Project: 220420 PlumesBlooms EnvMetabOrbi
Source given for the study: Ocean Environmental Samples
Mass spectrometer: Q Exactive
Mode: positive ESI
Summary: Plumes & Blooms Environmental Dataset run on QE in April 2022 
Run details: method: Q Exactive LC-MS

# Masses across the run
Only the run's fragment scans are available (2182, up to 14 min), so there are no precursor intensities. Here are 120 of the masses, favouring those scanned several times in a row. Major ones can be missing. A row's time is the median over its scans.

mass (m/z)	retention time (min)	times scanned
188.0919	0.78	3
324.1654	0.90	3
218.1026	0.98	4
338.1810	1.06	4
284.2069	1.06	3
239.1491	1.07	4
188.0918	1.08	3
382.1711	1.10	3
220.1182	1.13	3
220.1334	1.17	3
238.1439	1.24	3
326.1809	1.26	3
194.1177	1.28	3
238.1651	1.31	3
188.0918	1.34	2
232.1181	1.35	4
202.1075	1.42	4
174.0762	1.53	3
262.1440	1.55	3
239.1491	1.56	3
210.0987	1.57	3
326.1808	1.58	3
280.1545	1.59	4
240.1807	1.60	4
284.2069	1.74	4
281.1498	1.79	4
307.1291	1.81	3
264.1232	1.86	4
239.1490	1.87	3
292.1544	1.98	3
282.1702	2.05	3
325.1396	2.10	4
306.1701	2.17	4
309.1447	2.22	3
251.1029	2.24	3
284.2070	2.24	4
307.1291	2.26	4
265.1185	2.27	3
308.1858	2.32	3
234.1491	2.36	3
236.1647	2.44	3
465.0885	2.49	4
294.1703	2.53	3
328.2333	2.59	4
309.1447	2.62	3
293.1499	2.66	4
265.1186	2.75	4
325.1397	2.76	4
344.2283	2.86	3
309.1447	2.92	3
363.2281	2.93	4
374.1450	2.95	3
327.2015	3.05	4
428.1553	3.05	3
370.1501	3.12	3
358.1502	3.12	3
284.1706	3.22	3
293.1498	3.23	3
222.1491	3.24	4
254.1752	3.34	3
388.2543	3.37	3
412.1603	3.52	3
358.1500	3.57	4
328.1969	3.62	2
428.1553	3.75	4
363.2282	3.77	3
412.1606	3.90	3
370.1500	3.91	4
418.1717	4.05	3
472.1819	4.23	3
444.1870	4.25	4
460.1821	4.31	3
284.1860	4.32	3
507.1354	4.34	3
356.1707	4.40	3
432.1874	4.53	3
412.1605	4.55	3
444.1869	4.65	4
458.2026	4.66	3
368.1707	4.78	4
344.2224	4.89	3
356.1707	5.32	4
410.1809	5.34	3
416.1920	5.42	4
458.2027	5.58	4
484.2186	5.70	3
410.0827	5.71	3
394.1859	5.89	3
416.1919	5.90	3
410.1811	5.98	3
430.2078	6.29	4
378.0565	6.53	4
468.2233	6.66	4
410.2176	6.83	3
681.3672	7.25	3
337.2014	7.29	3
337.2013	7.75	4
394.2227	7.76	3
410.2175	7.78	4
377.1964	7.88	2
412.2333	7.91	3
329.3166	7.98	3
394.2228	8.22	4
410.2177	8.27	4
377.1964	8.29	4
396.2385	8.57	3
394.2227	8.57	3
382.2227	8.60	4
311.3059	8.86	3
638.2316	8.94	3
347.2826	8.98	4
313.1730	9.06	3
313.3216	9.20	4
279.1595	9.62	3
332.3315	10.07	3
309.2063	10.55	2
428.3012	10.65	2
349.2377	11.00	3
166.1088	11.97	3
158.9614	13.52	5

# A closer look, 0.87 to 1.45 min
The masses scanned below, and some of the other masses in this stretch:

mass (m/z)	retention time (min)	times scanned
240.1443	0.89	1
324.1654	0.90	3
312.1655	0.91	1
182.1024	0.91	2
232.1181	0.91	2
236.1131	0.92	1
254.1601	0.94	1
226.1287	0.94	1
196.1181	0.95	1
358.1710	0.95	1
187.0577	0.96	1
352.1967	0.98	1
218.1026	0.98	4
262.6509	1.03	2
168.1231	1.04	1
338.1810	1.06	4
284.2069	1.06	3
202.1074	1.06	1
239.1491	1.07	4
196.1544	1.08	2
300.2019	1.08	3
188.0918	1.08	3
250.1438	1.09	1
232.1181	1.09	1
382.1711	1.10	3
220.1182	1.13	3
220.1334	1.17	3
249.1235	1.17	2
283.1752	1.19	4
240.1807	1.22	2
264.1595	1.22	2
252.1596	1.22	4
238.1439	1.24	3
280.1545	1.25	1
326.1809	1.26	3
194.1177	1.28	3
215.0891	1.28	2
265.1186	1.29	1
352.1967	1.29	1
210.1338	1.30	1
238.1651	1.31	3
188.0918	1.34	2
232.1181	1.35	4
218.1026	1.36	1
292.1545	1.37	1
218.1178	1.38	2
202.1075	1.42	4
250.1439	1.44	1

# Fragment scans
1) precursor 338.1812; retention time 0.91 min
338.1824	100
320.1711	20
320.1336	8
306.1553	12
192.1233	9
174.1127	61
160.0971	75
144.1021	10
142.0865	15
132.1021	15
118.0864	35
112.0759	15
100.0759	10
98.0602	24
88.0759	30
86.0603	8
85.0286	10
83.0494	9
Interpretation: Composition C14H28NO8+; not identified further.
Fragment ions: 83.0494 C5H7O+; 85.0286 C4H5O2+; 86.0603 C4H8NO+; 88.0759 C4H10NO+; 98.0602 C5H8NO+; 100.0759 C5H10NO+; 112.0759 C6H10NO+; 118.0864 C5H12NO2+; 132.1021 C6H14NO2+; 142.0865 C7H12NO2+; 144.1021 C7H14NO2+; 160.0971 C7H14NO3+; 174.1127 C8H16NO3+; 192.1233 C8H18NO4+; 306.1553 C13H24NO7+ loss of CH4O; 320.1711 C14H26NO7+ loss of H2O; 338.1824 C14H28NO8+ precursor

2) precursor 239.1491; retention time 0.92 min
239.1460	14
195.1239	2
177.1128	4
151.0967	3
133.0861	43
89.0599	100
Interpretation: Composition C10H23O6+; not identified further. Class: Organooxygen compounds.
Fragment ions: 89.0599 C4H9O2+; 133.0861 C6H13O3+

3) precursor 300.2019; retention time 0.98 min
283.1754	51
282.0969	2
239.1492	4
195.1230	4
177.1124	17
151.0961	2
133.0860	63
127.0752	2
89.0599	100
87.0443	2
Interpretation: [M+NH4]+ of C12H26O7: Hexaethylene glycol, OCCOCCOCCOCCOCCOCCO. Class: Organooxygen compounds.
Possible structures for C12H26O7 [M+NH4]+ (probability): 0.94 Hexaethylene glycol, OCCOCCOCCOCCOCCOCCO; 0.06 none of these
Fragment ions: 89.0599 C4H9O2+ (piece *CCOCCO); 133.0860 C6H13O3+ (piece *CCOCCOCCO); 195.1230 C8H19O5+ (piece *OCCOCCOCCOCCO); 283.1754 C12H27O7+ loss of NH3

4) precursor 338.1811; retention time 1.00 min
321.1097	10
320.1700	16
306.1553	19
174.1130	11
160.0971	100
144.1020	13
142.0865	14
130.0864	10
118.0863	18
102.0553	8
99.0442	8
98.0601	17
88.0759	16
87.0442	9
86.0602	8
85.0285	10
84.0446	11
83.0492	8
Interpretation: Composition C14H28NO8+; not identified further. Class: Organooxygen compounds.
Fragment ions: 83.0492 C5H7O+; 84.0446 C4H6NO+; 85.0285 C4H5O2+; 86.0602 C4H8NO+; 87.0442 C4H7O2+; 88.0759 C4H10NO+; 98.0601 C5H8NO+; 99.0442 C5H7O2+; 102.0553 C4H8NO2+; 118.0863 C5H12NO2+; 130.0864 C6H12NO2+; 142.0865 C7H12NO2+; 144.1020 C7H14NO2+; 160.0971 C7H14NO3+; 174.1130 C8H16NO3+; 306.1553 C13H24NO7+ loss of CH4O; 320.1700 C14H26NO7+ loss of H2O

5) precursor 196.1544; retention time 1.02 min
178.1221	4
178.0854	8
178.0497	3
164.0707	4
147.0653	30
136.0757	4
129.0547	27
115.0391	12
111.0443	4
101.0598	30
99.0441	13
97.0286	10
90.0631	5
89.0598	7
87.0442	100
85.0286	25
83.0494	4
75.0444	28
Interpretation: Ion C8H22NO4+, likely [M+NH4]+ of C8H18O4; structure open.
Fragment ions: 75.0444 C3H7O2+; 85.0286 C4H5O2+; 87.0442 C4H7O2+; 89.0598 C4H9O2+; 99.0441 C5H7O2+; 101.0598 C5H9O2+

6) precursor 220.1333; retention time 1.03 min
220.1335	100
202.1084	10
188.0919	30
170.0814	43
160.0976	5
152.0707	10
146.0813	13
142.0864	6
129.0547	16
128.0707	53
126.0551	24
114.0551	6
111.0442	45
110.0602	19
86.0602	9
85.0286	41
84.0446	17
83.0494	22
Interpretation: Ion C13H18NO2+, likely [M+H]+ of C13H17NO2; structure open.
Fragment ions: 83.0494 C5H7O+; 84.0446 C4H6NO+; 85.0286 C4H5O2+; 86.0602 C4H8NO+; 110.0602 C6H8NO+; 111.0442 C6H7O2+; 114.0551 C5H8NO2+; 126.0551 C6H8NO2+ loss of C7H10; 128.0707 C6H10NO2+ loss of C7H8; 142.0864 C7H12NO2+ loss of C6H6; 152.0707 C8H10NO2+ loss of C5H8; 220.1335 C13H18NO2+ precursor

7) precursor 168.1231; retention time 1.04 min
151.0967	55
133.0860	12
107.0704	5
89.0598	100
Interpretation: Likely Triethylene glycol, OCCOCCOCCO (C6H14O4, [M+NH4]+). Class: Organooxygen compounds.
Possible structures for C6H14O4 [M+NH4]+ (probability): 0.81 Triethylene glycol, OCCOCCOCCO; 0.19 none of these
Fragment ions: 89.0598 C4H9O2+ (piece *CCOCCO); 107.0704 C4H11O3+ (piece *OCCOCCO); 133.0860 C6H13O3+ loss of H2O + NH3; 151.0967 C6H15O4+ loss of NH3

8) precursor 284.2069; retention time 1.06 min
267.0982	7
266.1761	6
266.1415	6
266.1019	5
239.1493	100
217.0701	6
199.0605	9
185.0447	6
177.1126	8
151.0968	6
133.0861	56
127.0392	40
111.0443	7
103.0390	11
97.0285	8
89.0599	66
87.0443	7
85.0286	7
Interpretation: Ion C12H30NO6+, likely [M+NH4]+ of C12H26O6; structure open.
Fragment ions: 85.0286 C4H5O2+; 87.0443 C4H7O2+; 89.0599 C4H9O2+; 97.0285 C5H5O2+; 103.0390 C4H7O3+; 111.0443 C6H7O2+; 127.0392 C6H7O3+; 133.0861 C6H13O3+; 151.0968 C6H15O4+; 239.1493 C10H23O6+ loss of C2H7N

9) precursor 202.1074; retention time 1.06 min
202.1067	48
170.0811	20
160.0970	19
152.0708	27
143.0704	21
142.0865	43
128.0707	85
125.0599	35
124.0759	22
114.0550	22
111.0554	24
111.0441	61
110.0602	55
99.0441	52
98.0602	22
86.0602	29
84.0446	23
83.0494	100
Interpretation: Composition C9H16NO4+; not identified further.
Fragment ions: 83.0494 C5H7O+; 84.0446 C4H6NO+; 86.0602 C4H8NO+; 98.0602 C5H8NO+; 99.0441 C5H7O2+; 110.0602 C6H8NO+ loss of C3H8O3; 111.0441 C6H7O2+ loss of C3H9NO2; 114.0550 C5H8NO2+ loss of C4H8O2; 124.0759 C7H10NO+ loss of C2H6O3; 125.0599 C7H9O2+ loss of C2H7NO2; 128.0707 C6H10NO2+ loss of C3H6O2; 142.0865 C7H12NO2+ loss of C2H4O2; 143.0704 C7H11O3+ loss of C2H5NO; 152.0708 C8H10NO2+; 160.0970 C7H14NO3+ loss of C2H2O; 170.0811 C8H12NO3+ loss of CH4O; 202.1067 C9H16NO4+ precursor

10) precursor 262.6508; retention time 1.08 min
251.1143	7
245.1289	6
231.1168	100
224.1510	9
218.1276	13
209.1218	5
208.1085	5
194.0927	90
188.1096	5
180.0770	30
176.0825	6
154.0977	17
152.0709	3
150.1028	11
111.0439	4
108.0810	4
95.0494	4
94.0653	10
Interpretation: Formula: undetermined. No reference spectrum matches.

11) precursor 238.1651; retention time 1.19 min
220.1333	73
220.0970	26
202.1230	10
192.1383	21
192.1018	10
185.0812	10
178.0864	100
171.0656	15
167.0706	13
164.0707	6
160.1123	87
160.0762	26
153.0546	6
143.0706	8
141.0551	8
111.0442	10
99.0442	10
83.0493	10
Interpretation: Composition C10H24NO5+; not identified further. This ion alone may not settle the call.

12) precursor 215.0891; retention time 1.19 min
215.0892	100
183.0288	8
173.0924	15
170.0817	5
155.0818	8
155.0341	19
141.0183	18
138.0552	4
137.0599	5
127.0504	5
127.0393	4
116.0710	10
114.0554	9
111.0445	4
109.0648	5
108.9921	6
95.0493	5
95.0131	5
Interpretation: Low-mass fragments fit 173.0924 C7H13N2O3+, 170.0817 C8H12NO3+, 155.0818 C7H11N2O2+, 155.0341 C7H7O4+, 141.0183 C6H5O4+, 138.0552 C7H8NO2+. Formula: undetermined. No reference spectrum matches.

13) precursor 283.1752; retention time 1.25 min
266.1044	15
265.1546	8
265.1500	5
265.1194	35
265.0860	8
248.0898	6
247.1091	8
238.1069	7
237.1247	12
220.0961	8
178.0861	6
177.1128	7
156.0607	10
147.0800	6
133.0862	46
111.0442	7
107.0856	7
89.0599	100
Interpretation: Low-mass fragments fit 133.0862 C6H13O3+, 89.0599 C4H9O2+. Commonly read as 133.0862 (polyethylene glycol unit), 89.0599 (polyethylene glycol unit), though other structures fit. Formula: undetermined. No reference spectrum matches.

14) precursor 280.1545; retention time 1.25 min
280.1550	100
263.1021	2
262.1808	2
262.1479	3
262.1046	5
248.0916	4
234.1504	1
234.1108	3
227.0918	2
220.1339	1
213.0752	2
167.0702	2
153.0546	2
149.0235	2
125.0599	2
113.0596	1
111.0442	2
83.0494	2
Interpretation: Best ion formula, uncertain: C15H22NO4+.
Fragment ions: 83.0494 C5H7O+; 111.0442 C6H7O2+; 113.0596 C6H9O2+; 125.0599 C7H9O2+; 149.0235 C8H5O3+; 153.0546 C8H9O3+; 167.0702 C9H11O3+; 220.1339 C13H18NO2+ loss of C2H4O2; 280.1550 C15H22NO4+ precursor

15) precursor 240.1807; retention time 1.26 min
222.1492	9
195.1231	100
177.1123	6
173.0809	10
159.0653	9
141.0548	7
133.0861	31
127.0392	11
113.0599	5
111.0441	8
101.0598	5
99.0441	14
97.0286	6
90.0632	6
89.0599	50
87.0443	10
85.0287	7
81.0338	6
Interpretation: Ion C10H26NO5+, likely [M+NH4]+ of C10H22O5; structure open. Class: Organooxygen compounds.
Possible structures for C10H22O5 [M+NH4]+ (probability): 0.43 3,6,9,12-Tetraoxatetradecan-1-ol, CCOCCOCCOCCOCCO; 0.57 none of these
Fragment ions: 81.0338 C5H5O+; 85.0287 C4H5O2+; 87.0443 C4H7O2+; 89.0599 C4H9O2+; 97.0286 C5H5O2+; 99.0441 C5H7O2+; 101.0598 C5H9O2+; 111.0441 C6H7O2+; 113.0599 C6H9O2+; 177.1123 C8H17O4+; 195.1231 C8H19O5+ loss of C2H7N

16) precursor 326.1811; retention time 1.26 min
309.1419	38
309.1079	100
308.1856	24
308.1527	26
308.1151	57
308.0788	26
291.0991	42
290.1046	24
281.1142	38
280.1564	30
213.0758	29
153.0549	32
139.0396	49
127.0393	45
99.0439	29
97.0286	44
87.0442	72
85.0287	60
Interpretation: Best ion formula, uncertain: C13H28NO8+. This spectrum alone may not be enough to confirm it.
Possible structures for C13H27NO8 [M+H]+ (probability): 0.35 NC(=O)OCCOCCOCCOCCOCCOCCO; 0.65 none of these
Fragment ions: 85.0287 C4H5O2+; 87.0442 C4H7O2+; 97.0286 C5H5O2+; 99.0439 C5H7O2+; 127.0393 C6H7O3+; 139.0396 C7H7O3+; 153.0549 C8H9O3+; 213.0758 C10H13O5+

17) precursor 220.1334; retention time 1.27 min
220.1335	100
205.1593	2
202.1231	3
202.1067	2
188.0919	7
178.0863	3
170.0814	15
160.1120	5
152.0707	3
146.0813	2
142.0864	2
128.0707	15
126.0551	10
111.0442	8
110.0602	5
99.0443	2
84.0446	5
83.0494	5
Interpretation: Ion C13H18NO2+, likely [M+H]+ of C13H17NO2; structure open.
Fragment ions: 83.0494 C5H7O+; 84.0446 C4H6NO+; 99.0443 C5H7O2+; 110.0602 C6H8NO+; 111.0442 C6H7O2+; 126.0551 C6H8NO2+ loss of C7H10; 128.0707 C6H10NO2+ loss of C7H8; 142.0864 C7H12NO2+ loss of C6H6; 152.0707 C8H10NO2+ loss of C5H8; 160.1120 C11H14N+ loss of C2H4O2; 178.0863 C10H12NO2+ loss of C3H6; 202.1231 C13H16NO+ loss of H2O; 220.1335 C13H18NO2+ precursor

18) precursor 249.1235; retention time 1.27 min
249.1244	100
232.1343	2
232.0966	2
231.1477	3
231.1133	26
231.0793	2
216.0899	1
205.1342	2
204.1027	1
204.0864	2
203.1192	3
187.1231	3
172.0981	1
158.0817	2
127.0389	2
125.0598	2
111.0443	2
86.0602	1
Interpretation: Best ion formula, uncertain: C13H17N2O3+. This scan alone may not settle the call.
Fragment ions: 86.0602 C4H8NO+; 111.0443 C6H7O2+; 125.0598 C7H9O2+; 127.0389 C6H7O3+; 158.0817 C7H12NO3+ loss of C6H5N; 172.0981 C8H14NO3+ loss of C5H3N; 187.1231 C12H15N2+ loss of CH2O3; 203.1192 C12H15N2O+ loss of CH2O2; 204.1027 C12H14NO2+ loss of CH3NO; 205.1342 C12H17N2O+ loss of CO2; 231.1133 C13H15N2O2+ loss of H2O; 232.0966 C13H14NO3+ loss of NH3; 249.1244 C13H17N2O3+ precursor

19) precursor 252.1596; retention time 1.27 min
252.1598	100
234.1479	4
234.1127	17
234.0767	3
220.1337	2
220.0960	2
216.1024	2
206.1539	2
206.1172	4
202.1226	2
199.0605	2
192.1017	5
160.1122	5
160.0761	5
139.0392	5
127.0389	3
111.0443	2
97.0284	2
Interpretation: Best ion formula, uncertain: C14H22NO3+. This scan alone may not settle the call.

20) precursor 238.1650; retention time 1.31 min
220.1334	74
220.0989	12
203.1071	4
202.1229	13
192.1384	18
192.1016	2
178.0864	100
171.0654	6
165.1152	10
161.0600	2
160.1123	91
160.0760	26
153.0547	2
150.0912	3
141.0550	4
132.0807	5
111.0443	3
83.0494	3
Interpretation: Best ion formula, uncertain: C10H24NO5+. This ion alone may not settle the call.

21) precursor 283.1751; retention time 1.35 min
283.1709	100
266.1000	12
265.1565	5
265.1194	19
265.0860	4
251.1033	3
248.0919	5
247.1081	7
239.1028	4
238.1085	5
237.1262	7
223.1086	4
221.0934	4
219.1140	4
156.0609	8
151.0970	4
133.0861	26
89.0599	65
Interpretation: Low-mass fragments fit 151.0970 C6H15O4+, 133.0861 C6H13O3+, 89.0599 C4H9O2+. Commonly read as 133.0861 (polyethylene glycol unit), 89.0599 (polyethylene glycol unit), though other structures fit. Formula: undetermined. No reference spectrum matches.

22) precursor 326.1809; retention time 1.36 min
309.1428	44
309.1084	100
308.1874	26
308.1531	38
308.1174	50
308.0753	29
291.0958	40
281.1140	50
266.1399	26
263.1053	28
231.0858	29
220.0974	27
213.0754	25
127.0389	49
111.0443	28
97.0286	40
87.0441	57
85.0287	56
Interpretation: Best ion formula, uncertain: C13H28NO8+. This spectrum alone may not be enough to confirm it.

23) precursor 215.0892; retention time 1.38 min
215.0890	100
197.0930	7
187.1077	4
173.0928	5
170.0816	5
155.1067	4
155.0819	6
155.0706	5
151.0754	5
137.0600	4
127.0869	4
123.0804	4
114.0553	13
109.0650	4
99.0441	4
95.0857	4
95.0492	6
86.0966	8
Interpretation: Low-mass fragments fit 173.0928 C7H13N2O3+, 170.0816 C8H12NO3+, 155.0819 C7H11N2O2+. Formula: undetermined. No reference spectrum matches.

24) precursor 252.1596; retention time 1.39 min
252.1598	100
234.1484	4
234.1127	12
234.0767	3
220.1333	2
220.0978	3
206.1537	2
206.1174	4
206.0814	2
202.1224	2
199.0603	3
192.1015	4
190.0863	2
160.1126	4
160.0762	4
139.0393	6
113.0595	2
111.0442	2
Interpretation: Best ion formula, uncertain: C14H22NO3+. This scan alone may not settle the call.
Fragment ions: 111.0442 C6H7O2+; 113.0595 C6H9O2+; 139.0393 C7H7O3+; 160.1126 C11H14N+ loss of C3H8O3; 190.0863 C11H12NO2+; 192.1015 C11H14NO2+ loss of C3H8O; 202.1224 C13H16NO+; 206.1174 C12H16NO2+ loss of C2H6O; 206.1537 C13H20NO+ loss of CH2O2; 220.1333 C13H18NO2+ loss of CH4O; 234.1484 C14H20NO2+ loss of H2O; 252.1598 C14H22NO3+ precursor

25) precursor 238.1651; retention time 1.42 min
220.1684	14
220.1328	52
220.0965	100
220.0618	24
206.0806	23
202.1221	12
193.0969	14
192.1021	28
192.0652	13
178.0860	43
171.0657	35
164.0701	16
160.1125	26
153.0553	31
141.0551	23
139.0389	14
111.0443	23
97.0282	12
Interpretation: Composition C10H24NO5+; not identified further. This ion alone may not settle the call.

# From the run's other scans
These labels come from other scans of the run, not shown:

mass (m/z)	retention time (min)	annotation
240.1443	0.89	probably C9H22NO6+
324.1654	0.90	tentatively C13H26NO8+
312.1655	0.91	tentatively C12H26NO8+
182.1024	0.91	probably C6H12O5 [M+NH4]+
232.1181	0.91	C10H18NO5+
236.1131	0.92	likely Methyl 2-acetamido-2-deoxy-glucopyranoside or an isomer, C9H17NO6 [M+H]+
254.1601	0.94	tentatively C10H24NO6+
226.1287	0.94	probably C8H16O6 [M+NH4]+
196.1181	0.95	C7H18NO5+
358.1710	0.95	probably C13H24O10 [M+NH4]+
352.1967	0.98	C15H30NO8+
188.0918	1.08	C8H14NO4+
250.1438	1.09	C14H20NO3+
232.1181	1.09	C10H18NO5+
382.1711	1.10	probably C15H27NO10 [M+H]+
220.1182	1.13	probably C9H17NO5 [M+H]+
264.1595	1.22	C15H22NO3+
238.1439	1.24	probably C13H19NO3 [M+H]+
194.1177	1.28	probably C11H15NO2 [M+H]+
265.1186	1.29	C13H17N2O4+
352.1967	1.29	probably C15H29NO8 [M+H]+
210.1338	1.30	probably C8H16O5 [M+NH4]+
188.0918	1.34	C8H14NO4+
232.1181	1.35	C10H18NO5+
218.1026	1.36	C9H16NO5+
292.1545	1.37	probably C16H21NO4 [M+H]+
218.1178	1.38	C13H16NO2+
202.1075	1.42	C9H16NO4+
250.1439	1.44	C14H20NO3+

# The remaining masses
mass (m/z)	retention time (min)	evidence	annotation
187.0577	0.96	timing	probably [M+Na]+ of the molecule that gives 182.1024 (C6H12O5)
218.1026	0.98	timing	probably [M+H-H2O]+ of the molecule that gives 236.1131 (likely Methyl 2-acetamido-2-deoxy-glucopyranoside or an isomer)
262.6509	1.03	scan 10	not assigned
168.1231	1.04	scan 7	likely Triethylene glycol, C6H14O4 [M+NH4]+, usually a lab contaminant
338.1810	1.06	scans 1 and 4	C14H28NO8+
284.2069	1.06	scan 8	probably C12H26O6 [M+NH4]+
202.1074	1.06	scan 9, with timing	probably [M+H-H2O]+ of the molecule that gives 220.1182 (C9H17NO5)
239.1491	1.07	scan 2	C10H23O6+
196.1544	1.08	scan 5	probably C8H18O4 [M+NH4]+
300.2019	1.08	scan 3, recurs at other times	Hexaethylene glycol, C12H26O7 [M+NH4]+, usually a lab contaminant (perhaps background, or a peak's tail)
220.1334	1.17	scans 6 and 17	probably C13H17NO2 [M+H]+
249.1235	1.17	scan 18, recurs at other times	tentatively C13H17N2O3+ (perhaps background, or a peak's tail)
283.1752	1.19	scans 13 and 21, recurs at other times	not assigned (perhaps background, or a peak's tail)
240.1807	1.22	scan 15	probably C10H22O5 [M+NH4]+
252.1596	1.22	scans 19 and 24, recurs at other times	tentatively C14H22NO3+ (perhaps background, or a peak's tail)
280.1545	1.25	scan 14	tentatively C15H22NO4+
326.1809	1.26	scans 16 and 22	tentatively C13H28NO8+
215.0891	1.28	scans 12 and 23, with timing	probably [M+Na]+ of the molecule that gives 210.1338 (C8H16O5)
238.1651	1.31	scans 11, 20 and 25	probably C10H24NO5+

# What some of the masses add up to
- At 0.91 min, 2 masses probably come from one molecule, C6H12O5: 182.1024 [M+NH4]+ and 187.0577 [M+Na]+.
- At 0.92 min, 2 masses probably come from one molecule, likely Methyl 2-acetamido-2-deoxy-glucopyranoside or an isomer (C9H17NO6): 236.1131 [M+H]+ and 218.1026 [M+H-H2O]+.
- At 1.13 min, 2 masses probably come from one molecule, C9H17NO5: 220.1182 [M+H]+ and 202.1074 [M+H-H2O]+.
- At 1.30 min, 2 masses probably come from one molecule, C8H16O5: 210.1338 [M+NH4]+ and 215.0891 [M+Na]+.